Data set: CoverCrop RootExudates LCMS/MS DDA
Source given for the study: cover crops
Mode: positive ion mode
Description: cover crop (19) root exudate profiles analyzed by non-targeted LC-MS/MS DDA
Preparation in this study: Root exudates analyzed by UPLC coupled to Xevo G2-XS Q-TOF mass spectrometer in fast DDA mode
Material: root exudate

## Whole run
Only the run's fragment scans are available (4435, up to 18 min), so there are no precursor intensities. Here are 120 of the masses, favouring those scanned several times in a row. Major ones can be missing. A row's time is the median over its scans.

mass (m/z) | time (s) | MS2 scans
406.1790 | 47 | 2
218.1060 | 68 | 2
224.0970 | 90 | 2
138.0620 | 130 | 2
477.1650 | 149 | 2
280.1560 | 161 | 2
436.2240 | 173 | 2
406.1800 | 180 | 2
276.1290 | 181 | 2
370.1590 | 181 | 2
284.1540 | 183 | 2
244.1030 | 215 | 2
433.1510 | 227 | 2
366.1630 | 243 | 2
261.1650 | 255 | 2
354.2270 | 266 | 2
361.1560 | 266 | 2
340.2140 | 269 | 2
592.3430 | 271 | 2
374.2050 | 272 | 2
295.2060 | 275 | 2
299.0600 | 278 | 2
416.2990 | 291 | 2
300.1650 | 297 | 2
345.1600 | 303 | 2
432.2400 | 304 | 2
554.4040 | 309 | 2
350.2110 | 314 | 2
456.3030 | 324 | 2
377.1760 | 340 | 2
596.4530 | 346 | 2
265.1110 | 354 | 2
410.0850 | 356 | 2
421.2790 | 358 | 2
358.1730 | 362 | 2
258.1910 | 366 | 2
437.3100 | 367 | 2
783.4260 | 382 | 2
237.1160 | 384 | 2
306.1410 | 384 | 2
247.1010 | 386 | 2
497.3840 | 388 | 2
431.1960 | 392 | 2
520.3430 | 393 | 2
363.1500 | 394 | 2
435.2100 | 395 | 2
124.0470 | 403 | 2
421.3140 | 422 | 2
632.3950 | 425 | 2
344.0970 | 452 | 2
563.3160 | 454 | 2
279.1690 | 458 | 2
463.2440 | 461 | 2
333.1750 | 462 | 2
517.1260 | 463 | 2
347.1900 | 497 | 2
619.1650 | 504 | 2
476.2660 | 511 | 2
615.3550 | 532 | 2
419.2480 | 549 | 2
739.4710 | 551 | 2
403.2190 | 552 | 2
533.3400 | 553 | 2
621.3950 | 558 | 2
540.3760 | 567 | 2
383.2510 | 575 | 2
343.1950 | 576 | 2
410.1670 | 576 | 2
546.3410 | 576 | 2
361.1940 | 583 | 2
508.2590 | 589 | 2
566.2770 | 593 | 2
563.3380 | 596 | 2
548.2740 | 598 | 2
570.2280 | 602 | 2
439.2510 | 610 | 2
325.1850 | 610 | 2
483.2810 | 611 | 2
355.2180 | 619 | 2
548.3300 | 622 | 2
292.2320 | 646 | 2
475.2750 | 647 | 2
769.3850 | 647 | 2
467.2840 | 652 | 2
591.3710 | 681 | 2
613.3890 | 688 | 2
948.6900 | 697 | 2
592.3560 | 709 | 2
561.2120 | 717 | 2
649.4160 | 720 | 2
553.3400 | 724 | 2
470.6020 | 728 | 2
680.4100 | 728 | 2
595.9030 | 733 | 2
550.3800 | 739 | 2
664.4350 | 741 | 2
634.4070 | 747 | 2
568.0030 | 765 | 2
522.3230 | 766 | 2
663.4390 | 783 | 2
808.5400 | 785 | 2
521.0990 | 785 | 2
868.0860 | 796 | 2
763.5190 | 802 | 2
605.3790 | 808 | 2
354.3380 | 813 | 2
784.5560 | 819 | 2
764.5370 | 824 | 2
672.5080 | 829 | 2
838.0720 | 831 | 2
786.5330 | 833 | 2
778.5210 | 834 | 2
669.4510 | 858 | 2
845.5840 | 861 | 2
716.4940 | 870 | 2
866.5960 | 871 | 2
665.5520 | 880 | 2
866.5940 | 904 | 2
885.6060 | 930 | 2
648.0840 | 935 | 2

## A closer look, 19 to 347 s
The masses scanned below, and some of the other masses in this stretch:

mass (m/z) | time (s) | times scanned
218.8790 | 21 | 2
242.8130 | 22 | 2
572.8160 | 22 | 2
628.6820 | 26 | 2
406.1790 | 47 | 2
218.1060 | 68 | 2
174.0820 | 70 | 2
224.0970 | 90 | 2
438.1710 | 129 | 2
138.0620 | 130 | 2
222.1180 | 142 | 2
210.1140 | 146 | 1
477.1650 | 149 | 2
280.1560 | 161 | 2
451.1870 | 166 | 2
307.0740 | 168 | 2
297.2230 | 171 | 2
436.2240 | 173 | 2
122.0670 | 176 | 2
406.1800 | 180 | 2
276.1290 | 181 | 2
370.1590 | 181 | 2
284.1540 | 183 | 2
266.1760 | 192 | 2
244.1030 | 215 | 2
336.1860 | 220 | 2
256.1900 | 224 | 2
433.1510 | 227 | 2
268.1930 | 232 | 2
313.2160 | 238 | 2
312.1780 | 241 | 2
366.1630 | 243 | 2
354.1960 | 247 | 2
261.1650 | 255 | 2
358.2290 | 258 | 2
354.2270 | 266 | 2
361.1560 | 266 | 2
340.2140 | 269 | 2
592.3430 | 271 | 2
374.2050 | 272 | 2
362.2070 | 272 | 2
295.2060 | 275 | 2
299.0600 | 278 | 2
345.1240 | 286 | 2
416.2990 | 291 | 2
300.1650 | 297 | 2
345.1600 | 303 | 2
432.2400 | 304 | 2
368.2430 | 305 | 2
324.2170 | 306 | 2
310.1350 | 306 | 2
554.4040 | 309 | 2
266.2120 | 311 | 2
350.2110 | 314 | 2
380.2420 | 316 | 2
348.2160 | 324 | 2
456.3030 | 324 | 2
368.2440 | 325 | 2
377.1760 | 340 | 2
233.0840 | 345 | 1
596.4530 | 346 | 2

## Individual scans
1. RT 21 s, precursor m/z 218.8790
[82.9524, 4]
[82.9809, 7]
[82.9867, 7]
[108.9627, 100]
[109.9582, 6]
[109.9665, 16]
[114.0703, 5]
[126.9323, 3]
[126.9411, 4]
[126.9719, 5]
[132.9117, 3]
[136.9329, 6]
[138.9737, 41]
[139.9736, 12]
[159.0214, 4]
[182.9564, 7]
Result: Likely inorganic or metal-containing ion.

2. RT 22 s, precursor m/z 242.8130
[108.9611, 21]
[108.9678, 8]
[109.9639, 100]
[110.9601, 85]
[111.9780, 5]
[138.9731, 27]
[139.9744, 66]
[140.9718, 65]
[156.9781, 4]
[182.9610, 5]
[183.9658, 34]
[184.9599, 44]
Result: Likely inorganic or metal-containing ion.

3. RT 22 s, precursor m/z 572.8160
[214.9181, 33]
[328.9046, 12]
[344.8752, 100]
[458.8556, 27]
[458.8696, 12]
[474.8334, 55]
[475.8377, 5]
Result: Likely inorganic or metal-containing ion.

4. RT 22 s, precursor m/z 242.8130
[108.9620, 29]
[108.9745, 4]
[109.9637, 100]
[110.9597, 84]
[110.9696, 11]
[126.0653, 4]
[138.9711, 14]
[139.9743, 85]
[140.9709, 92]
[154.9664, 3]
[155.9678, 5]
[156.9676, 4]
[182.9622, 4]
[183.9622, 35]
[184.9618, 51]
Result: Likely inorganic or metal-containing ion.

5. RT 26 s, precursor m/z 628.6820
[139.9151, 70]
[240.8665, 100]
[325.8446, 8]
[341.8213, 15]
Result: Likely inorganic or metal-containing ion.

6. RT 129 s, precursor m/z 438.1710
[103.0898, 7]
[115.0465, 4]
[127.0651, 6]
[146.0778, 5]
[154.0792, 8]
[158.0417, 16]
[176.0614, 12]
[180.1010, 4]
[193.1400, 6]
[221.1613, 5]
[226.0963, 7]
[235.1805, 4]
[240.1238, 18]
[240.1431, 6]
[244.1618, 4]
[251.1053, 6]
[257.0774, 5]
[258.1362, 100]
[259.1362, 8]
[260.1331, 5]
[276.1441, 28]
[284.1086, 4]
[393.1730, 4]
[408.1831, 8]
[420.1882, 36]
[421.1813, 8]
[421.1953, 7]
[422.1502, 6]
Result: Tentatively Pazopanib, Cc1ccc(Nc2nccc(N(C)c3ccc4c(C)n(C)nc4c3)n2)cc1S(N)(=O)=O (C21H23N7O2S, [M+H]+).
Peak formulas, by exact mass: 257.0774 C11H9N6O2+ | 226.0963 C13H12N3O+
Possible structures for C21H23N7O2S [M+H]+ (probability): Pazopanib, Cc1ccc(Nc2nccc(N(C)c3ccc4c(C)n(C)nc4c3)n2)cc1S(N)(=O)=O (0.62) | none of these (0.38)

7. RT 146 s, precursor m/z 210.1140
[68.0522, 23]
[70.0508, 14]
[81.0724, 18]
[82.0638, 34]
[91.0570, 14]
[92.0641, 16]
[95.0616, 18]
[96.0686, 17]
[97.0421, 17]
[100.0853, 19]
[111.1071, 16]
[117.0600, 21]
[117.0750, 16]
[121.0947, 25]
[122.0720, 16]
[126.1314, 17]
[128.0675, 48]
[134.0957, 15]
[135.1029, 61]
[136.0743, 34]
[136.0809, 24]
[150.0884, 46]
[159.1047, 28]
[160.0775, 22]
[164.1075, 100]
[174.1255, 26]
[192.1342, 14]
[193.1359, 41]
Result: Best ion formula, uncertain: C11H16NO3+. Some main peaks are unassigned, so the spectrum may be mixed.

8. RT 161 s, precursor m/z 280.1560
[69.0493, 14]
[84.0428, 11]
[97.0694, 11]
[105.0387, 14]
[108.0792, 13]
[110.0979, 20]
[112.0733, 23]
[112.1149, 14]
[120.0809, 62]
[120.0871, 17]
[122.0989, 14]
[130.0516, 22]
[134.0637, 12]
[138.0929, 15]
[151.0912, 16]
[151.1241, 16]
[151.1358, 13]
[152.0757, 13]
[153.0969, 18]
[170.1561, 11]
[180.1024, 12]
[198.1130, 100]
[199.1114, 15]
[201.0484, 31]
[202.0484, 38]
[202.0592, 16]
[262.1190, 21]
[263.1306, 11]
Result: Best ion formula, uncertain: C15H22NO4+.

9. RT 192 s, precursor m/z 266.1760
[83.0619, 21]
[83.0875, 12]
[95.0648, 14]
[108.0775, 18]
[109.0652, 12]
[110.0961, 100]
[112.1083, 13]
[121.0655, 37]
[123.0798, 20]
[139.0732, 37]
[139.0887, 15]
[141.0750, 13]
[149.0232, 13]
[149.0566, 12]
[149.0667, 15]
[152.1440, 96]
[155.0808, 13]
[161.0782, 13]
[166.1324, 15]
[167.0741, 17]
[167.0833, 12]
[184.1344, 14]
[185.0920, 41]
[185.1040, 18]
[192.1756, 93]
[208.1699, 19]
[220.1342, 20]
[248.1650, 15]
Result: Best ion formula, uncertain: C15H24NO3+.
Peak formulas, by exact mass: 248.1650 C15H22NO2+ (H2O lost) | 220.1342 C13H18NO2+ (C2H6O lost) | 208.1699 C13H22NO+ (C2H2O2 lost) | 192.1756 C13H22N+ (C2H2O3 lost) | 184.1344 C10H18NO2+ (C5H6O lost) | 152.1440 C10H18N+ | 123.0798 C8H11O+ | 121.0655 C8H9O+ | 110.0961 C7H12N+ | 109.0652 C7H9O+

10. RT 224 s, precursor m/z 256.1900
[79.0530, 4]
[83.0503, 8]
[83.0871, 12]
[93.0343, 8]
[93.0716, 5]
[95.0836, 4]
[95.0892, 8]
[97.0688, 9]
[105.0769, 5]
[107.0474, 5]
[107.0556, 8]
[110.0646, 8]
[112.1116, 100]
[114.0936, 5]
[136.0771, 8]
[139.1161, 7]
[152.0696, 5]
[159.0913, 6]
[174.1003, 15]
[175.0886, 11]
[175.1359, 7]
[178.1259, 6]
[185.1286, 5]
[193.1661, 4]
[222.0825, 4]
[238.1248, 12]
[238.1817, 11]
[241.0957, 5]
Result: Best ion formula, uncertain: C14H26NO3+.
Peak formulas, by exact mass: 238.1817 C14H24NO2+ (H2O lost) | 136.0771 C8H10NO+ | 112.1116 C7H14N+ | 93.0343 C6H5O+ | 83.0871 C6H11+ | 83.0503 C5H7O+ | 79.0530 C6H7+

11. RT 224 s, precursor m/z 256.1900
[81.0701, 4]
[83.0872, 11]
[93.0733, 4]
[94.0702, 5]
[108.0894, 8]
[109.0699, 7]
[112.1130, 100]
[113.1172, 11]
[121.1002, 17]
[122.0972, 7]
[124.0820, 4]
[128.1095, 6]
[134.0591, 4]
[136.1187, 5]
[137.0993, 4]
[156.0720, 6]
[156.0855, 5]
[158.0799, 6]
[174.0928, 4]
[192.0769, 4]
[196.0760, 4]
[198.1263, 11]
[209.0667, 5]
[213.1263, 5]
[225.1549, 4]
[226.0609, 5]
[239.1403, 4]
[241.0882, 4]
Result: Best ion formula, uncertain: C14H26NO3+. This scan alone may not settle the call.
Peak formulas, by exact mass: 158.0799 C7H12NO3+ (C7H14 lost) | 134.0591 C8H8NO+ | 122.0972 C8H12N+ | 121.1002 C9H13+ | 112.1130 C7H14N+

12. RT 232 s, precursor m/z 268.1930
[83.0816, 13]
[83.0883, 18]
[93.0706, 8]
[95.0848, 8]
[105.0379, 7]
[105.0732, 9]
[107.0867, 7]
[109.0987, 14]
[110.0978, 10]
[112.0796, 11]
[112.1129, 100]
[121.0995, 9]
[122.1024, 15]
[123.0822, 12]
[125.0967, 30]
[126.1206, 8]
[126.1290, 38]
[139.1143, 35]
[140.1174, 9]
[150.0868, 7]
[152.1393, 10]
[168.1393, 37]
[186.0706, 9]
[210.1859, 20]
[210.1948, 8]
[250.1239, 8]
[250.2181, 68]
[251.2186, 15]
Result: Best ion formula, uncertain: C15H26NO3+.
Peak formulas, by exact mass: 210.1859 C13H24NO+ (C2H2O2 lost) | 168.1393 C10H18NO+ | 126.1290 C8H16N+ | 125.0967 C8H13O+ | 112.1129 C7H14N+ | 110.0978 C7H12N+ | 107.0867 C8H11+ | 95.0848 C7H11+ | 93.0706 C7H9+

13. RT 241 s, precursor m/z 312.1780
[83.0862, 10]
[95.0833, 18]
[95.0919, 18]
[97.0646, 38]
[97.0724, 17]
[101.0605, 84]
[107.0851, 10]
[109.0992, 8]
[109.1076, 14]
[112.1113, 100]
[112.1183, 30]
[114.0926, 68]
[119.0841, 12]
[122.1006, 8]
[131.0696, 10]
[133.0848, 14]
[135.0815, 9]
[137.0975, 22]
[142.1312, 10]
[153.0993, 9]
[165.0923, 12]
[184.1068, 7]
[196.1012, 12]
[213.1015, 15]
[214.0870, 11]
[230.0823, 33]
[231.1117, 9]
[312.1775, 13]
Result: Best ion formula, uncertain: C16H26NO5+. The call may need more than this one scan.
Peak formulas, by exact mass: 312.1775 C16H26NO5+ (precursor) | 214.0870 C13H12NO2+ | 165.0923 C10H13O2+ | 137.0975 C9H13O+ | 135.0815 C9H11O+ | 133.0848 C6H13O3+ | 131.0696 C6H11O3+ | 119.0841 C9H11+ | 114.0926 C6H12NO+ | 112.1113 C7H14N+ | 107.0851 C8H11+ | 101.0605 C5H9O2+ | 97.0646 C6H9O+ | 83.0862 C6H11+

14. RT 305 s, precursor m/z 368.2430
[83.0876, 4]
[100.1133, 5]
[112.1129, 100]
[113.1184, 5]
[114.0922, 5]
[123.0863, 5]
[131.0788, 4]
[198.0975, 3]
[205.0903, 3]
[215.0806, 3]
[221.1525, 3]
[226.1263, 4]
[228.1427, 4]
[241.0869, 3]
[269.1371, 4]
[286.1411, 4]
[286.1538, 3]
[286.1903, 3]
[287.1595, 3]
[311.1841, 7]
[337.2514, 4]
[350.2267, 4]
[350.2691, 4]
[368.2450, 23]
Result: Best ion formula, uncertain: C20H34NO5+.
Peak formulas, by exact mass: 368.2450 C20H34NO5+ (precursor) | 311.1841 C17H27O5+ (C3H7N lost) | 114.0922 C6H12NO+ | 112.1129 C7H14N+ | 100.1133 C6H14N+

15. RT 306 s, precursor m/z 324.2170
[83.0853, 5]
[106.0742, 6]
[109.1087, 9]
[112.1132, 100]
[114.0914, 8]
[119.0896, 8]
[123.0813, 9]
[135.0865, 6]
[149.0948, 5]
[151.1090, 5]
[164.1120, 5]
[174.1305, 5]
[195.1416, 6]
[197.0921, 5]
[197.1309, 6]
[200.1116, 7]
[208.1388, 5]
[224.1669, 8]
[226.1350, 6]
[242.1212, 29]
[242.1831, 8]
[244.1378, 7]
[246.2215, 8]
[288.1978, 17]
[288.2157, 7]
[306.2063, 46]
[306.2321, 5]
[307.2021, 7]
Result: Tentatively Guaiapate, COc1ccccc1OCCOCCOCCN1CCCCC1 (C18H29NO4, [M+H]+).
Peak formulas, by exact mass: 306.2063 C18H28NO3+ (H2O lost) | 288.1978 C18H26NO2+ (2 H2O lost) | 246.2215 C17H28N+ (CH2O4 lost) | 197.1309 C15H17+ | 149.0948 C10H13O+ | 123.0813 C8H11O+ | 114.0914 C6H12NO+ | 112.1132 C7H14N+ | 83.0853 C6H11+
Possible structures for C18H29NO4 [M+H]+ (probability): Guaiapate, COc1ccccc1OCCOCCOCCN1CCCCC1 (0.62) | none of these (0.38)

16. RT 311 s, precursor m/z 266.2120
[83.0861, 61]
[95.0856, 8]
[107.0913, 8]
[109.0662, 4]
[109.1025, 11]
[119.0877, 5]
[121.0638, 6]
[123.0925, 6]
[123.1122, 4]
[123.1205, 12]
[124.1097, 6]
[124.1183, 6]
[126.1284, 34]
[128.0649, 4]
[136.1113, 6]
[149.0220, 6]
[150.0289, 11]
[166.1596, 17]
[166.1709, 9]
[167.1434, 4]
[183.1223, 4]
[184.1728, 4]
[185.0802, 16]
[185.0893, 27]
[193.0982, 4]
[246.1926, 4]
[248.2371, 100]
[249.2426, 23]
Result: Best ion formula, uncertain: C16H28NO2+.

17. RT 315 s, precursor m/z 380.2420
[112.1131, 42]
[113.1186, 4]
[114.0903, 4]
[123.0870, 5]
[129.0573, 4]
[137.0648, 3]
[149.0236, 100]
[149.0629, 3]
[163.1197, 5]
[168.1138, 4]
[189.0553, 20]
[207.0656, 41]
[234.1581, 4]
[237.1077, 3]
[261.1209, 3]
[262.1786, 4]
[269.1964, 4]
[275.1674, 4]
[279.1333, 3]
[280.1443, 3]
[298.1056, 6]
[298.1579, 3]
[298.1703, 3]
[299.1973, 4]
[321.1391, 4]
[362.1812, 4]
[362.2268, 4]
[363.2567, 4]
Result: Best ion formula, uncertain: C21H34NO5+.
Peak formulas, by exact mass: 207.0656 C11H11O4+ | 189.0553 C11H9O3+ | 149.0236 C8H5O3+ | 112.1131 C7H14N+

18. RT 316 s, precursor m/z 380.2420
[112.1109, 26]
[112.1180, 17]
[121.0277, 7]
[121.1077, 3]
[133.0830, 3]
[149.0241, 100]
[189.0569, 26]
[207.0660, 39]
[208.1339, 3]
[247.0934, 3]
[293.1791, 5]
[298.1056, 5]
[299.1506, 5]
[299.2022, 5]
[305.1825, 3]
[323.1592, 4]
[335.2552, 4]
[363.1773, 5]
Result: Best ion formula, uncertain: C21H34NO5+.
Peak formulas, by exact mass: 299.2022 C20H27O2+ | 207.0660 C11H11O4+ | 149.0241 C8H5O3+ | 121.0277 C7H5O2+ | 112.1109 C7H14N+

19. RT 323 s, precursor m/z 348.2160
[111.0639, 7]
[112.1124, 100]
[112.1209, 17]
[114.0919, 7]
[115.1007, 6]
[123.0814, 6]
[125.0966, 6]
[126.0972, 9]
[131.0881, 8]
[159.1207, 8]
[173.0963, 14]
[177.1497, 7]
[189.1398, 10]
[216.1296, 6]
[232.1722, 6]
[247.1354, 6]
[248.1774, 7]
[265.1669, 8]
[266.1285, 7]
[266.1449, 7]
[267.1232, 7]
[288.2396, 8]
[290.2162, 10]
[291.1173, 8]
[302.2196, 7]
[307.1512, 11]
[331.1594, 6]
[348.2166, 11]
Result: Best ion formula, uncertain: C20H30NO4+.
Peak formulas, by exact mass: 348.2166 C20H30NO4+ (precursor) | 177.1497 C9H21O3+ | 173.0963 C12H13O+ | 125.0966 C8H13O+ | 123.0814 C8H11O+ | 114.0919 C6H12NO+ | 112.1124 C7H14N+

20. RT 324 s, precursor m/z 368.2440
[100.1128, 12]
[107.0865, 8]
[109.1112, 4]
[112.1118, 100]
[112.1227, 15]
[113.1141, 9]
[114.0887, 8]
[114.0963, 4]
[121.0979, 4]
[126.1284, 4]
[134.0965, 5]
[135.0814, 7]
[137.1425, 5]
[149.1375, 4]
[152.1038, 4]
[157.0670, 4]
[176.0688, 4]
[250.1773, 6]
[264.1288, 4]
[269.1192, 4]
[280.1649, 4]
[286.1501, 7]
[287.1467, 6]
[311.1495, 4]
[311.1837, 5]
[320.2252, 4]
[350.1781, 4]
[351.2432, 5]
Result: Best ion formula, uncertain: C20H34NO5+.
Peak formulas, by exact mass: 311.1837 C17H27O5+ (C3H7N lost) | 135.0814 C9H11O+ | 134.0965 C9H12N+ | 112.1118 C7H14N+ | 107.0865 C8H11+ | 100.1128 C6H14N+

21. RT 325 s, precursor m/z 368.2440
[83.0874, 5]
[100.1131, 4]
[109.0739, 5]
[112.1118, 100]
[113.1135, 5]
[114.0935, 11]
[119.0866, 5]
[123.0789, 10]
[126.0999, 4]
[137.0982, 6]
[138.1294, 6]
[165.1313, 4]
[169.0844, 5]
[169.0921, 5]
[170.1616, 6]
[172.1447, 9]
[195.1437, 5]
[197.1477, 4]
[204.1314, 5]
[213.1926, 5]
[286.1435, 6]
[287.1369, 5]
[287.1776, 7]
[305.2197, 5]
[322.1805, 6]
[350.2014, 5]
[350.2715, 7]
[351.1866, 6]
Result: Best ion formula, uncertain: C20H34NO5+.
Peak formulas, by exact mass: 169.0844 C9H13O3+ | 123.0789 C8H11O+ | 119.0866 C9H11+ | 112.1118 C7H14N+ | 100.1131 C6H14N+

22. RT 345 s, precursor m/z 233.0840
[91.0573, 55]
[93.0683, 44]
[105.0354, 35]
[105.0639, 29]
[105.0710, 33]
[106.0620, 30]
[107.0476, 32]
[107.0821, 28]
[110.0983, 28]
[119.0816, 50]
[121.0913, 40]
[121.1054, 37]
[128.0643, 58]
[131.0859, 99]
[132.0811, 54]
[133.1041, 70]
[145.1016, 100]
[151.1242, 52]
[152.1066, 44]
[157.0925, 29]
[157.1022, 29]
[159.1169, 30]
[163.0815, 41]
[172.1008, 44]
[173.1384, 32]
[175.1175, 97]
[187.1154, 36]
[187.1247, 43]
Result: C10H17O4S+; most likely C10H16O4S as [M+H]+. No structure assigned.

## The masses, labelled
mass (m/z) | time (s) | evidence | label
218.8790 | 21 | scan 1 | probably an inorganic or metal-containing ion
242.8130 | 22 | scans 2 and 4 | probably an inorganic or metal-containing ion
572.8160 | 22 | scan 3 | probably an inorganic or metal-containing ion
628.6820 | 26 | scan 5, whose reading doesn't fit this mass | not assigned
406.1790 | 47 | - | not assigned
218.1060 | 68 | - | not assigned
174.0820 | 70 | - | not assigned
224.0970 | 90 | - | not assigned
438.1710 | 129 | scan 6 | tentatively Pazopanib, C21H23N7O2S [M+H]+
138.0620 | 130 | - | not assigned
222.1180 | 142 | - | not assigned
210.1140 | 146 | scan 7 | tentatively C11H16NO3+ (the spectrum may be mixed)
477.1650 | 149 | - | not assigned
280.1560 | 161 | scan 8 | tentatively C15H22NO4+
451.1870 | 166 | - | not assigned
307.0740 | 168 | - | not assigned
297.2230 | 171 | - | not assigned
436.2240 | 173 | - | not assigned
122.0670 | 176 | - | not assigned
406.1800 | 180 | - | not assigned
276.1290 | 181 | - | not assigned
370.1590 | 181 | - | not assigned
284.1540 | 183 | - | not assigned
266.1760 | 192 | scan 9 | tentatively C15H24NO3+
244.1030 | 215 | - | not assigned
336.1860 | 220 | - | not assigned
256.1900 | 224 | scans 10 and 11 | tentatively C14H26NO3+
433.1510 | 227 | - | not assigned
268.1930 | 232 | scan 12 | tentatively C15H26NO3+
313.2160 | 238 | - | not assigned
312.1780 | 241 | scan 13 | tentatively C16H26NO5+
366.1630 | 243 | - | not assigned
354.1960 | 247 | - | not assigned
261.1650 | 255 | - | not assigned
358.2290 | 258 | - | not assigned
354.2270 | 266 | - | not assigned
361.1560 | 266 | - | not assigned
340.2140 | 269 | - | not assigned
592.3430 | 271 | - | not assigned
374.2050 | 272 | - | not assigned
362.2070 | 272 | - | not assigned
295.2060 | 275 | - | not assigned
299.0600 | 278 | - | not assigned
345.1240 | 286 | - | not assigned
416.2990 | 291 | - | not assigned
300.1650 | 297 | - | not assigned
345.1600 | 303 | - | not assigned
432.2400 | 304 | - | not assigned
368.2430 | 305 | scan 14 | tentatively C20H34NO5+
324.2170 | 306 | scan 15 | tentatively Guaiapate, C18H29NO4 [M+H]+
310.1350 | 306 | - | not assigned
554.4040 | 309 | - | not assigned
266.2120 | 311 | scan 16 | tentatively C16H28NO2+
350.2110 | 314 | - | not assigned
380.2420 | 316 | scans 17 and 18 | tentatively C21H34NO5+
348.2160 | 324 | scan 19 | tentatively C20H30NO4+
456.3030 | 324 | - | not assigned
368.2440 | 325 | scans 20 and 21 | tentatively C20H34NO5+
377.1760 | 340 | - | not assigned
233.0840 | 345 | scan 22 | probably C10H16O4S [M+H]+
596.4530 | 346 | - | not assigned